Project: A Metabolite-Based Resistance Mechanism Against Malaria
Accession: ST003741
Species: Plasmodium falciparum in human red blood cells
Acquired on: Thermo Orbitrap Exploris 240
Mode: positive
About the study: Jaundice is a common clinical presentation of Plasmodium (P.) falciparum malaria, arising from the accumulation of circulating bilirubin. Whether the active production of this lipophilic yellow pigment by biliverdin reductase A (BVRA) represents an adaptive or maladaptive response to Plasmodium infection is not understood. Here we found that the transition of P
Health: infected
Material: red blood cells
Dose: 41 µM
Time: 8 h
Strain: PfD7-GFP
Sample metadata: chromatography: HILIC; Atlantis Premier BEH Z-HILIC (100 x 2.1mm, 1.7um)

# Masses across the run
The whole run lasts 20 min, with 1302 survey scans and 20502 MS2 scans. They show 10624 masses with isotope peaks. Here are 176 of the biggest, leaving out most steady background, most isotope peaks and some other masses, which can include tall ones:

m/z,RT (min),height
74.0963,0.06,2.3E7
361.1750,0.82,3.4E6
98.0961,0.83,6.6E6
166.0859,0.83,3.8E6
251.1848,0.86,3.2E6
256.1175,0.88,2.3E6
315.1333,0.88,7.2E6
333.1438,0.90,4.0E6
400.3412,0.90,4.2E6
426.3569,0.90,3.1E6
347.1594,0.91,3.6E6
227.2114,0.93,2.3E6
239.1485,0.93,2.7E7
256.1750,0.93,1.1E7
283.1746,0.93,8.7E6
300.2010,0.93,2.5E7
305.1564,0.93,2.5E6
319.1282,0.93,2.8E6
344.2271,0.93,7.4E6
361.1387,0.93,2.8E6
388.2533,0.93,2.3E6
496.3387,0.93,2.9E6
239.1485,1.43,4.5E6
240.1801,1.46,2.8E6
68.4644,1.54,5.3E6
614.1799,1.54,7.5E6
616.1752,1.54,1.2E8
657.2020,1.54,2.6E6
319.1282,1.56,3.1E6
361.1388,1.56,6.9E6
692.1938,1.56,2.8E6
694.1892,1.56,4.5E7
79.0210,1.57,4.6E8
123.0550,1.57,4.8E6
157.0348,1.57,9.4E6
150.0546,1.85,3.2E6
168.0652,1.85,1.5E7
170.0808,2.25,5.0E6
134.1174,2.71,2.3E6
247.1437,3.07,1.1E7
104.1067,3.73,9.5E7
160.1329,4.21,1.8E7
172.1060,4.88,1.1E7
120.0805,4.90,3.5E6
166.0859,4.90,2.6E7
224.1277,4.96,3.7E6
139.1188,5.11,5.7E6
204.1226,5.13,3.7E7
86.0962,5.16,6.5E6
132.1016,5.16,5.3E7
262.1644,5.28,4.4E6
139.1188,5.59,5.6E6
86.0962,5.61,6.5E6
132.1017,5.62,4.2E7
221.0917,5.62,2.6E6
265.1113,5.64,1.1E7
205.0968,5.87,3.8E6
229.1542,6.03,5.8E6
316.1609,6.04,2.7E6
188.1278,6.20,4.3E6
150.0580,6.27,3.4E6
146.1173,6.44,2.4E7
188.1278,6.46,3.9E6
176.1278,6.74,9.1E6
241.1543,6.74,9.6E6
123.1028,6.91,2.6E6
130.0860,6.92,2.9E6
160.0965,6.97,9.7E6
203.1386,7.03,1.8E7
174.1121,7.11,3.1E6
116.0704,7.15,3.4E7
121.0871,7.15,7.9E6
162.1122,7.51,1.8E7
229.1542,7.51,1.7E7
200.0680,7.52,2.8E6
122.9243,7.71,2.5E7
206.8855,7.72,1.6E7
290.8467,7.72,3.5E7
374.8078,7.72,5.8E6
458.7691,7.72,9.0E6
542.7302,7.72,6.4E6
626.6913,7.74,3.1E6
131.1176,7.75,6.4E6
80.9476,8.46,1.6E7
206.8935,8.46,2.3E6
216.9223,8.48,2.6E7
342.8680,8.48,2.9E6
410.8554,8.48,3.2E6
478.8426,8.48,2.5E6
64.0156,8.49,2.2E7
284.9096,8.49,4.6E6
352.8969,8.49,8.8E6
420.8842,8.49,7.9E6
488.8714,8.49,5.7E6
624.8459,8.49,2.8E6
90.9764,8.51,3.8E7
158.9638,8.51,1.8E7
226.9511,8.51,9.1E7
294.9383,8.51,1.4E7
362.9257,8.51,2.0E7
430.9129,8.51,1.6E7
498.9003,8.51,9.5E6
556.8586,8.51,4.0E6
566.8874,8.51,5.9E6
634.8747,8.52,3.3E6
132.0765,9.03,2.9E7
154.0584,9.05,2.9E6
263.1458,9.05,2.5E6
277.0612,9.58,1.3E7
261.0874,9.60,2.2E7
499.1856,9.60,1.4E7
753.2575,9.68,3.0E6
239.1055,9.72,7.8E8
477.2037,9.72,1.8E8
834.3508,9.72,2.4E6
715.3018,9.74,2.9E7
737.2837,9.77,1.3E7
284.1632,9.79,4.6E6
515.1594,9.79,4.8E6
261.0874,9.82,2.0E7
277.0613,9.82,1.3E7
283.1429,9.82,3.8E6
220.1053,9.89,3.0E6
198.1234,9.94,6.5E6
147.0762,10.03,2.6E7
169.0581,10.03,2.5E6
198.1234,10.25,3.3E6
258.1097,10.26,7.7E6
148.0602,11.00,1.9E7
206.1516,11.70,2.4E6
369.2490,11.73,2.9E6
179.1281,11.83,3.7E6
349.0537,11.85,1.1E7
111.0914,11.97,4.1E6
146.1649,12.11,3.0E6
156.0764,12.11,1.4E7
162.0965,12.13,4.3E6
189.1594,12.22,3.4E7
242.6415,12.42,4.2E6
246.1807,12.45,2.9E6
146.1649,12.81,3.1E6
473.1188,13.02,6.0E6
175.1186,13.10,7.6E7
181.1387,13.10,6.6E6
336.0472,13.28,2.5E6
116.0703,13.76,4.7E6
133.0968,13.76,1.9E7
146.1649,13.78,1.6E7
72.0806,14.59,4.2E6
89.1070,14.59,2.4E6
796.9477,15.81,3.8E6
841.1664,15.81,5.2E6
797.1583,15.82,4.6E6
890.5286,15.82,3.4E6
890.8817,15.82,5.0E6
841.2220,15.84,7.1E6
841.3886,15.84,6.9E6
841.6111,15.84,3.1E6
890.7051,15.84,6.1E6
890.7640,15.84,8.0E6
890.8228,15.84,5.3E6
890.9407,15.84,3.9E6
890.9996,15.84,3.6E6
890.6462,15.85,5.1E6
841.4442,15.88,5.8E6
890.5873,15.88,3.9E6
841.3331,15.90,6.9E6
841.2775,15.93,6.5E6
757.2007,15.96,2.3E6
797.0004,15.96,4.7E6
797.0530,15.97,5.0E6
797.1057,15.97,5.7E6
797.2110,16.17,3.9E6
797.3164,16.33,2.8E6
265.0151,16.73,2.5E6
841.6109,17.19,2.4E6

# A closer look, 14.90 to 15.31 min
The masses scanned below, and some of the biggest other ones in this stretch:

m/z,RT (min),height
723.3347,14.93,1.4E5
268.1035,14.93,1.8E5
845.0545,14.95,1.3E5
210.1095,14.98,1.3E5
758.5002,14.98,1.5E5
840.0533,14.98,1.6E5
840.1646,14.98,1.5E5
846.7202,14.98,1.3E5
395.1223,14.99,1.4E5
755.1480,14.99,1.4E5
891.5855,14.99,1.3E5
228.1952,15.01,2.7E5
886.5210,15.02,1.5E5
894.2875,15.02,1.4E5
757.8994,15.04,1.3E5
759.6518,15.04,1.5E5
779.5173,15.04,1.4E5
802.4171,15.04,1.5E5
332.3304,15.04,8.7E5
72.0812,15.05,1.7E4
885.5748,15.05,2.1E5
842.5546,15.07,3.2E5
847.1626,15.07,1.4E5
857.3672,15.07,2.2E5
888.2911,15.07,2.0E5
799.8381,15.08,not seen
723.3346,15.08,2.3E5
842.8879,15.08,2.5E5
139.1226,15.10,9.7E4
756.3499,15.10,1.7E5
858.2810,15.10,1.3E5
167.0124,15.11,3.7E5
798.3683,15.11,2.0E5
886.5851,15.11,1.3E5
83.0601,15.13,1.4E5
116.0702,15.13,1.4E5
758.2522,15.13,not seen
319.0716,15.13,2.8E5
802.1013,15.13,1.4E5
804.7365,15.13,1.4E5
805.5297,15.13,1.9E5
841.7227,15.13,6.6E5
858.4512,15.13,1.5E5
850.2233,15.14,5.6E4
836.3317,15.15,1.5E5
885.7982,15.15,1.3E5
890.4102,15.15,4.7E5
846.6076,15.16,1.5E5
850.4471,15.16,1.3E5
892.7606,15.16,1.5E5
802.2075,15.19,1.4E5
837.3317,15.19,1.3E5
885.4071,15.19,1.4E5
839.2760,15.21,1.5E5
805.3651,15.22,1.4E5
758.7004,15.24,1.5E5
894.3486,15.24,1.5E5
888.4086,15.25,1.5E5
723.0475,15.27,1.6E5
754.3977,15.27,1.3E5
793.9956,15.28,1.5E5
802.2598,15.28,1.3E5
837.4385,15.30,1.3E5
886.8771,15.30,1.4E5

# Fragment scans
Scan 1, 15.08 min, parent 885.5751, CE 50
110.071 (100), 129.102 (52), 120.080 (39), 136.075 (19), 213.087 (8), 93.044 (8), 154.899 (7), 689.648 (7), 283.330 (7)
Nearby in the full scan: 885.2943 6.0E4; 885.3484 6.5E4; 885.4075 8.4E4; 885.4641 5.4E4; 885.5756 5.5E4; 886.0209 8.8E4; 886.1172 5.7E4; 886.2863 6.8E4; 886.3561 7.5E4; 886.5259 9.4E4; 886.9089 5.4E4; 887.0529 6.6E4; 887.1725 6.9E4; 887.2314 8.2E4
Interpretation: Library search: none. No formula scored well. By mass alone: 136.075 C8H10NO+, 129.102 C6H13N2O+, 120.080 C8H10N+, 110.071 C5H8N3+, 93.044 C5H5N2+. Often a marker: 136.075 (tyrosine immonium), 120.080 (phenylalanine immonium), 110.071 (histidine immonium); isomers are possible. The spectrum may be mixed.

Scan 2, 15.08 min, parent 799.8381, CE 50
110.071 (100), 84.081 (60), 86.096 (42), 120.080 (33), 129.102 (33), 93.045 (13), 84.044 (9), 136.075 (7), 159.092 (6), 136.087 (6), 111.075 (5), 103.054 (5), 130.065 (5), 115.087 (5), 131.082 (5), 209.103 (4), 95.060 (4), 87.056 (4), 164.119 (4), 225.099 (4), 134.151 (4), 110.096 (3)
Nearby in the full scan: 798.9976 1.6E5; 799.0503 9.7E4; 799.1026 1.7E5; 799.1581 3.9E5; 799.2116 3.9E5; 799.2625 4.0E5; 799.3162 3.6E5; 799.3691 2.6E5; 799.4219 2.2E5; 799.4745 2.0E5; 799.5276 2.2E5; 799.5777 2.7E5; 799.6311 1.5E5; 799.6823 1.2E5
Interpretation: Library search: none. No formula scored well. By mass alone: 136.087 C7H10N3+, 136.075 C8H10NO+, 129.102 C6H13N2O+, 120.080 C8H10N+, 110.071 C5H8N3+, 103.054 C8H7+, 93.045 C5H5N2+, 86.096 C5H12N+, 84.081 C5H10N+, 84.044 C4H6NO+. Often a marker: 120.080 (phenylalanine immonium), 110.071 (histidine immonium), 86.096 (leucine or isoleucine immonium); isomers are possible.

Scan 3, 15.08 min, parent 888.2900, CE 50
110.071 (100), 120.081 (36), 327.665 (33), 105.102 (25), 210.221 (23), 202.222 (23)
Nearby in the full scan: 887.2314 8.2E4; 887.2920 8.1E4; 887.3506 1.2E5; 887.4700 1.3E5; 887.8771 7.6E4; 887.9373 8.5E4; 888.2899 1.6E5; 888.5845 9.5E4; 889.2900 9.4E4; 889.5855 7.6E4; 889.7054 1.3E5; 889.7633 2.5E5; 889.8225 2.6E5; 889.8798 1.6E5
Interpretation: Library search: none. No formula scored well. By mass alone: 110.071 C5H8N3+, 105.102 C4H13N2O+. Often a marker: 110.071 (histidine immonium); isomers are possible. The spectrum may be mixed.

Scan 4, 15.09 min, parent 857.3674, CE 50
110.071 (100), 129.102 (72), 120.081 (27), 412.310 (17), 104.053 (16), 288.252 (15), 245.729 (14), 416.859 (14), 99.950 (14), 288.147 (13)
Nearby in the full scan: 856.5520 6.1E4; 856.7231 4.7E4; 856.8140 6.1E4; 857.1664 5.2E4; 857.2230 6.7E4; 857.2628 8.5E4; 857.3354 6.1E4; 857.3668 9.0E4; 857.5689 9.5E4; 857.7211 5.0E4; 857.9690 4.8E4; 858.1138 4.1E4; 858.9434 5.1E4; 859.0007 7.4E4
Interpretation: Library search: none. No formula scored well. By mass alone: 129.102 C6H13N2O+, 120.081 C8H10N+, 110.071 C5H8N3+. Often a marker: 120.081 (phenylalanine immonium), 110.071 (histidine immonium); isomers are possible. The spectrum may be mixed.

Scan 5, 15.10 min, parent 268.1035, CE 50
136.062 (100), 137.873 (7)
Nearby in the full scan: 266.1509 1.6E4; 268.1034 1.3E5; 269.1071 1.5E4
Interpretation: The ion is C10H14N5O4+. A better scan would help confirm this. Estimated probability 0.96.
Possible structures for C10H13N5O4 [M+H]+ (probability):
  2-(hydroxymethyl)-5-(2-imino-1H-purin-9-yl)oxolane-3,4-diol, N=c1nc2c(c[nH]1)ncn2C1OC(CO)C(O)C1O: 23%
  Adenosine, Nc1ncnc2c1ncn2C1OC(CO)C(O)C1O: 6%
  Nc1nncc2c1ncn2C1OC(CO)C(O)C1O: 4%
  none of these: 67%
Peak assignments:
  136.062 C5H6N5+

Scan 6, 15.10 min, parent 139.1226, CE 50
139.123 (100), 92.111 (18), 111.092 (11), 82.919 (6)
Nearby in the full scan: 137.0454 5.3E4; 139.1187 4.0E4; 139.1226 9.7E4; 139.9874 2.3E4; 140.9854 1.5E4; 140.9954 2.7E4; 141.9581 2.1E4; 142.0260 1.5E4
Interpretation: Tentative composition C8H15N2+.

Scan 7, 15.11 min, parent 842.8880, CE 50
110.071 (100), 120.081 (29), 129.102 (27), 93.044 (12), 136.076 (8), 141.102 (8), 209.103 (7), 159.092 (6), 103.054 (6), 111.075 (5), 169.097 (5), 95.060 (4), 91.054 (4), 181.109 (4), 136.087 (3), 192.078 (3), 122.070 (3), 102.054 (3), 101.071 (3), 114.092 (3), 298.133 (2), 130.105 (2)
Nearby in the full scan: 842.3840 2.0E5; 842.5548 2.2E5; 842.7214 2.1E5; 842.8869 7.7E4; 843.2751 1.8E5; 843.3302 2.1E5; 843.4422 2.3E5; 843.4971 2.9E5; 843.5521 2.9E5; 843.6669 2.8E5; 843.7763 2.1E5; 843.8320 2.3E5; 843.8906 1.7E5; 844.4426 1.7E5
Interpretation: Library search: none. No formula scored well. By mass alone: 159.092 C10H11N2+, 141.102 C7H13N2O+, 136.076 C8H10NO+, 129.102 C6H13N2O+, 120.081 C8H10N+, 110.071 C5H8N3+, 103.054 C8H7+, 93.044 C5H5N2+. Often a marker: 120.081 (phenylalanine immonium), 110.071 (histidine immonium); isomers are possible. The spectrum may be mixed.

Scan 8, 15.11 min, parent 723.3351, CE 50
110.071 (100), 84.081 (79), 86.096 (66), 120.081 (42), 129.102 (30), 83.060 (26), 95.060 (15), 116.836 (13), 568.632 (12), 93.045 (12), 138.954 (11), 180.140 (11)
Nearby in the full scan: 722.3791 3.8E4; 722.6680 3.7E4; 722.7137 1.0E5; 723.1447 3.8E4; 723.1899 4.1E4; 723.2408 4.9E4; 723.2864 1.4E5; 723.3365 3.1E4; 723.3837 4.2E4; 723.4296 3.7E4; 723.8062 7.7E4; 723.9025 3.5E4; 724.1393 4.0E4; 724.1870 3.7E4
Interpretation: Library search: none. No formula scored well. By mass alone: 129.102 C6H13N2O+, 120.081 C8H10N+, 110.071 C5H8N3+, 95.060 C5H7N2+, 93.045 C5H5N2+, 86.096 C5H12N+, 84.081 C5H10N+, 83.060 C4H7N2+. Often a marker: 120.081 (phenylalanine immonium), 110.071 (histidine immonium), 86.096 (leucine or isoleucine immonium); isomers are possible. The spectrum may be mixed.

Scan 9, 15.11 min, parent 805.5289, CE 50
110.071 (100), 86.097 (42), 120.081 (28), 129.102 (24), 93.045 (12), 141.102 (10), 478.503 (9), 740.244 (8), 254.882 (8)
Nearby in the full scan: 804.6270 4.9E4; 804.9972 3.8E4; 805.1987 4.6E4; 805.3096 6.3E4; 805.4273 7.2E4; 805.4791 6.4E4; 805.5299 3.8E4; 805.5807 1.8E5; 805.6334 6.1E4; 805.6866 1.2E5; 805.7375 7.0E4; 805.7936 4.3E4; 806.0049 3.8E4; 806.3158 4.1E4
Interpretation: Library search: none. No formula scored well. By mass alone: 129.102 C6H13N2O+, 120.081 C8H10N+, 110.071 C5H8N3+, 93.045 C5H5N2+, 86.097 C5H12N+. Often a marker: 120.081 (phenylalanine immonium), 110.071 (histidine immonium), 86.097 (leucine or isoleucine immonium); isomers are possible. The spectrum may be mixed.

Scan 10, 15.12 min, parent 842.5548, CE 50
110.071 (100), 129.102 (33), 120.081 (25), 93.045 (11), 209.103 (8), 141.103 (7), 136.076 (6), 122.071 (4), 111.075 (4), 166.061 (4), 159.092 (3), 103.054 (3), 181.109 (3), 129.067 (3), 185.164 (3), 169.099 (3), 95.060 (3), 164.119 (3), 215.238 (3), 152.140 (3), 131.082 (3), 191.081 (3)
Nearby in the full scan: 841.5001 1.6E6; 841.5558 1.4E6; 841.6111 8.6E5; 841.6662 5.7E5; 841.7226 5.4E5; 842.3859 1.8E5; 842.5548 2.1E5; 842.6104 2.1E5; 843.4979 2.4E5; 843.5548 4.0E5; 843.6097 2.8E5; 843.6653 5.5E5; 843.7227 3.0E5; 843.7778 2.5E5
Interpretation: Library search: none. No formula scored well. By mass alone: 141.103 C7H13N2O+, 136.076 C8H10NO+, 129.102 C6H13N2O+, 120.081 C8H10N+, 110.071 C5H8N3+, 93.045 C5H5N2+. Often a marker: 120.081 (phenylalanine immonium), 110.071 (histidine immonium); isomers are possible. The spectrum may be mixed.

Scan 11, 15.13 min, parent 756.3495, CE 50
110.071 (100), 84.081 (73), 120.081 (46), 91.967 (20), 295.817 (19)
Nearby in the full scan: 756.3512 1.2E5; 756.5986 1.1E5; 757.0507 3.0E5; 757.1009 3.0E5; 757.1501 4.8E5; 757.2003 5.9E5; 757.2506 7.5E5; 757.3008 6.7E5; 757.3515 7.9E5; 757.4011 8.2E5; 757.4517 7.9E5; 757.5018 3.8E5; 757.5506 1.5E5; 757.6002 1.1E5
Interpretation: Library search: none. No formula scored well. By mass alone: 120.081 C8H10N+, 110.071 C5H8N3+, 84.081 C5H10N+. Often a marker: 120.081 (phenylalanine immonium), 110.071 (histidine immonium), 84.081 (lysine or pipecolate immonium); isomers are possible. The spectrum may be mixed.

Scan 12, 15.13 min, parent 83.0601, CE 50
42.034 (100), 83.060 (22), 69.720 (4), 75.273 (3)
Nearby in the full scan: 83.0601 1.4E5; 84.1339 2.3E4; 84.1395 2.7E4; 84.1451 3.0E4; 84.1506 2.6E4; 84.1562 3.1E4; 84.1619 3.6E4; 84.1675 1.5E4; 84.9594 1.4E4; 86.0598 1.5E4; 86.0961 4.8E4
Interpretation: The ion is C4H7N2+. A better scan would help confirm this. Estimated probability 0.97.
Peak assignments:
  42.034 C2H4N+
  83.060 C4H7N2+ (precursor)

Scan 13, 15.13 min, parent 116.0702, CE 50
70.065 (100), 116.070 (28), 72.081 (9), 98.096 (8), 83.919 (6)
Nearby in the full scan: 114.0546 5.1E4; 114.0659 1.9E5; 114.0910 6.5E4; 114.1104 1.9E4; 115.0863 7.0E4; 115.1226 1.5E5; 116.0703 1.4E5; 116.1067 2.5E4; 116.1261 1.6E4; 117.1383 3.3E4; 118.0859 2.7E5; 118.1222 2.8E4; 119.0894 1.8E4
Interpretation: Ion C5H10NO2+, likely [M+H]+ of C5H9NO2; structure open. Estimated probability 0.84. Class: Carboxylic acids and derivatives.
Possible structures for C5H9NO2 [M+H]+ (probability):
  Proline, O=C(O)C1CCCN1: 37%
  none of these: 63%
Peak assignments:
  70.065 C4H8N+
  72.081 C4H10N+
  116.070 C5H10NO2+ (precursor)

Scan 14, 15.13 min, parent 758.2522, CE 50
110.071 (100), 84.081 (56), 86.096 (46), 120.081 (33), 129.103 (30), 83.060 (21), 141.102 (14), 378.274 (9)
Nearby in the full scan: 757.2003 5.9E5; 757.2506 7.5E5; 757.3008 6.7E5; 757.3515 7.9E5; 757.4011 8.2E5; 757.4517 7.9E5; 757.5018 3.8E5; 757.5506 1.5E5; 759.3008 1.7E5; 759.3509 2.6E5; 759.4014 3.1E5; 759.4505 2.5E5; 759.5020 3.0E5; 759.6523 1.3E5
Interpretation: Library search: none. No formula scored well. By mass alone: 141.102 C7H13N2O+, 120.081 C8H10N+, 110.071 C5H8N3+, 86.096 C5H12N+, 84.081 C5H10N+, 83.060 C4H7N2+. Often a marker: 120.081 (phenylalanine immonium), 110.071 (histidine immonium), 86.096 (leucine or isoleucine immonium); isomers are possible.

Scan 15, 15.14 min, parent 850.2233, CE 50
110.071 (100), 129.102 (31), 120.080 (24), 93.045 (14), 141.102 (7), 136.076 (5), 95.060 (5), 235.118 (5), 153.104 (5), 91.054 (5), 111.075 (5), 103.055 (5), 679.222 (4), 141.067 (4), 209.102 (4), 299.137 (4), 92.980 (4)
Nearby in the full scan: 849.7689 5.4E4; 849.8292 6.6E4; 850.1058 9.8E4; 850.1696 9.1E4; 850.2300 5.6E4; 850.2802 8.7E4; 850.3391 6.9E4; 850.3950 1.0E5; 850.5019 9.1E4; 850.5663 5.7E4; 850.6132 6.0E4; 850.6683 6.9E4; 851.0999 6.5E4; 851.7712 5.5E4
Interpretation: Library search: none. No formula scored well. By mass alone: 141.102 C7H13N2O+, 136.076 C8H10NO+, 129.102 C6H13N2O+, 120.080 C8H10N+, 110.071 C5H8N3+, 95.060 C5H7N2+, 93.045 C5H5N2+, 91.054 C7H7+. Often a marker: 120.080 (phenylalanine immonium), 110.071 (histidine immonium); isomers are possible. The spectrum may be mixed.

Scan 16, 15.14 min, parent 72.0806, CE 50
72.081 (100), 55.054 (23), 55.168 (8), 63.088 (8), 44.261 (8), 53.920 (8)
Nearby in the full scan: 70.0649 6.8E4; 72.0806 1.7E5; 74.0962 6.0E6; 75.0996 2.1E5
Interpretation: The ion is C4H10N+.

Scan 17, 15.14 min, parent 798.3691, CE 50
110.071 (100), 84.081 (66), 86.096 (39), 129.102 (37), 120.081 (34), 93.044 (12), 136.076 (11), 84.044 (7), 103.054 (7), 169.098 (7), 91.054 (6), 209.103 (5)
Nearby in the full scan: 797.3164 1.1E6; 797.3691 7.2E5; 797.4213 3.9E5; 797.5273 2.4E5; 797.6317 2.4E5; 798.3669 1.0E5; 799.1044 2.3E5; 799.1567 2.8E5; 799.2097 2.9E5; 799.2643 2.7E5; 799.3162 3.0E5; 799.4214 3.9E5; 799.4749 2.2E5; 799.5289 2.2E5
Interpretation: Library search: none. No formula scored well. By mass alone: 136.076 C8H10NO+, 129.102 C6H13N2O+, 120.081 C8H10N+, 110.071 C5H8N3+, 103.054 C8H7+, 93.044 C5H5N2+, 91.054 C7H7+, 86.096 C5H12N+, 84.081 C5H10N+, 84.044 C4H6NO+. Often a marker: 120.081 (phenylalanine immonium), 110.071 (histidine immonium), 86.096 (leucine or isoleucine immonium); isomers are possible. The spectrum may be mixed.

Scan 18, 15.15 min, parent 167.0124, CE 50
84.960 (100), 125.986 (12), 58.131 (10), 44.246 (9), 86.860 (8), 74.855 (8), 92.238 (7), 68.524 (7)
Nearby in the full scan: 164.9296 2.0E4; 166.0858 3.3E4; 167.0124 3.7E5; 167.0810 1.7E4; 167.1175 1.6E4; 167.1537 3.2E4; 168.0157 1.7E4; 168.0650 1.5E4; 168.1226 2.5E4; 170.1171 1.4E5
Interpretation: Probably not a sample metabolite as such: calcium adduct ion, CaC5H7N2O2+. A better scan would help confirm this. Estimated probability 0.87.

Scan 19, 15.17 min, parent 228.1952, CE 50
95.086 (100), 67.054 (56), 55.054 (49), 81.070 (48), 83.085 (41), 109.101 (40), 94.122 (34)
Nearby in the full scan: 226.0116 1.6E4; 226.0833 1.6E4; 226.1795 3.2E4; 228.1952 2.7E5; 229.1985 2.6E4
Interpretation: The ion is C13H26NO2+. Estimated probability 1.00.
Peak assignments:
  55.054 C4H7+
  67.054 C5H7+
  81.070 C6H9+
  83.085 C6H11+
  95.086 C7H11+
  109.101 C8H13+

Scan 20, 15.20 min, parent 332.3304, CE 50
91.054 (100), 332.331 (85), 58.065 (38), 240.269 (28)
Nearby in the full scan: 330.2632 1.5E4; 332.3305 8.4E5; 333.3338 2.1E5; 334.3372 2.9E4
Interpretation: Benzyl-dimethyl-tetradecylammonium, CCCCCCCCCCCCCC[N+](C)(C)Cc1ccccc1 or a close isomer (C23H42N, [M]+). Estimated probability 0.97. Class: Benzene and substituted derivatives.
Peak assignments:
  58.065 C3H8N+
  91.054 C7H7+
  240.269 C16H34N+
  332.331 C23H42N+ (precursor)

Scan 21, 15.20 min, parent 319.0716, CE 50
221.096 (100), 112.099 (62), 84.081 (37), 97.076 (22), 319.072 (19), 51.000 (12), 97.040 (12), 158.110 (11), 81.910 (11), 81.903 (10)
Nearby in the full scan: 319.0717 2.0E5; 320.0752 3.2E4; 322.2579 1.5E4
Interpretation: Ion C8H20N2O7PS+, likely [M+H]+ of C8H19N2O7PS; structure open. Estimated probability 0.94. Class: Organic phosphoric acids and derivatives.
Possible structures for C8H19N2O7PS [M+H]+ (probability):
  O=P(O)(O)OCCN1CCN(CCS(=O)(=O)O)CC1 (in silico): 24%
  none of these: 76%
Peak assignments:
  84.081 C5H10N+
  97.040 C4H5N2O+
  97.076 C5H9N2+
  221.096 C8H17N2O3S+
  319.072 C8H20N2O7PS+ (precursor)

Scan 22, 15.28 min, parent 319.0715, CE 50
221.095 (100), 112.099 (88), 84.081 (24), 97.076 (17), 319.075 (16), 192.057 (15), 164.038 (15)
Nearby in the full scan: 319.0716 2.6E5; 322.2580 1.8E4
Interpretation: Ion C8H20N2O7PS+, likely [M+H]+ of C8H19N2O7PS; structure open. Estimated probability 0.96. Class: Organic phosphoric acids and derivatives.
Possible structures for C8H19N2O7PS [M+H]+ (probability):
  O=P(O)(O)OCCN1CCN(CCS(=O)(=O)O)CC1 (in silico): 24%
  none of these: 76%
Peak assignments:
  84.081 C5H10N+
  97.076 C5H9N2+
  164.038 C5H10NO3S+
  221.095 C8H17N2O3S+
  319.075 C8H20N2O7PS+ (precursor)

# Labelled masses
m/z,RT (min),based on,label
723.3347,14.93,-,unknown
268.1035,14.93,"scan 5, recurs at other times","probably C10H14N5O4+ (perhaps background, or a peak's tail)"
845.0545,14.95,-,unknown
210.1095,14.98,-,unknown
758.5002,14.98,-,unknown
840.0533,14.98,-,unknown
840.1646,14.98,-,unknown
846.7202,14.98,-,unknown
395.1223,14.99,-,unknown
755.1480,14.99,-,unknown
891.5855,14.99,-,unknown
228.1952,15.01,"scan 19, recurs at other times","C13H26NO2+ (perhaps background, or a peak's tail)"
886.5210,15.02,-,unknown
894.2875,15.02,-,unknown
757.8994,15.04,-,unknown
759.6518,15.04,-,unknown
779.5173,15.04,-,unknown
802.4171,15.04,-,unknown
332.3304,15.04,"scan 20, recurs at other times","Benzyl-dimethyl-tetradecylammonium or an isomer, C23H42N [M]+, usually a lab contaminant (perhaps background, or a peak's tail)"
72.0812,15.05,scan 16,probably C4H10N+
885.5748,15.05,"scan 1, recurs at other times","unknown (perhaps background, or a peak's tail)"
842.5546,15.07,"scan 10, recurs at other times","unknown (perhaps background, or a peak's tail)"
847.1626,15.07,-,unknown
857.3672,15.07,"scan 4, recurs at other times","unknown (perhaps background, or a peak's tail)"
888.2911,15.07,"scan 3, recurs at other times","unknown (perhaps background, or a peak's tail)"
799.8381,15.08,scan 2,unknown
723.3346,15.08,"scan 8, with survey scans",probably an isotope peak of 721.3347
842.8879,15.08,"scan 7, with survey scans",probably an isotope peak of 842.5546
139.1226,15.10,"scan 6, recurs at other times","tentatively C8H15N2+ (perhaps background, or a peak's tail)"
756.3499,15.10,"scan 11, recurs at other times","unknown (perhaps background, or a peak's tail)"
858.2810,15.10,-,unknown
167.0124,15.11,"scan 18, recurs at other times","probably a calcium adduct ion (perhaps background, or a peak's tail)"
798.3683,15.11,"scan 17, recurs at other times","unknown (perhaps background, or a peak's tail)"
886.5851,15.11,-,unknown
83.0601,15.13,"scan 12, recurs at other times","probably C4H7N2+ (perhaps background, or a peak's tail)"
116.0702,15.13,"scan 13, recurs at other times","probably C5H9NO2 [M+H]+ (perhaps background, or a peak's tail)"
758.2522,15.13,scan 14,unknown
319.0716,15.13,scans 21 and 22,probably C8H19N2O7PS [M+H]+
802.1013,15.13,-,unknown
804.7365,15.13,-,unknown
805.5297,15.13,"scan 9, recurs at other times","unknown (perhaps background, or a peak's tail)"
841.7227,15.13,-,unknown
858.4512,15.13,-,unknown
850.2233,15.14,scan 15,unknown
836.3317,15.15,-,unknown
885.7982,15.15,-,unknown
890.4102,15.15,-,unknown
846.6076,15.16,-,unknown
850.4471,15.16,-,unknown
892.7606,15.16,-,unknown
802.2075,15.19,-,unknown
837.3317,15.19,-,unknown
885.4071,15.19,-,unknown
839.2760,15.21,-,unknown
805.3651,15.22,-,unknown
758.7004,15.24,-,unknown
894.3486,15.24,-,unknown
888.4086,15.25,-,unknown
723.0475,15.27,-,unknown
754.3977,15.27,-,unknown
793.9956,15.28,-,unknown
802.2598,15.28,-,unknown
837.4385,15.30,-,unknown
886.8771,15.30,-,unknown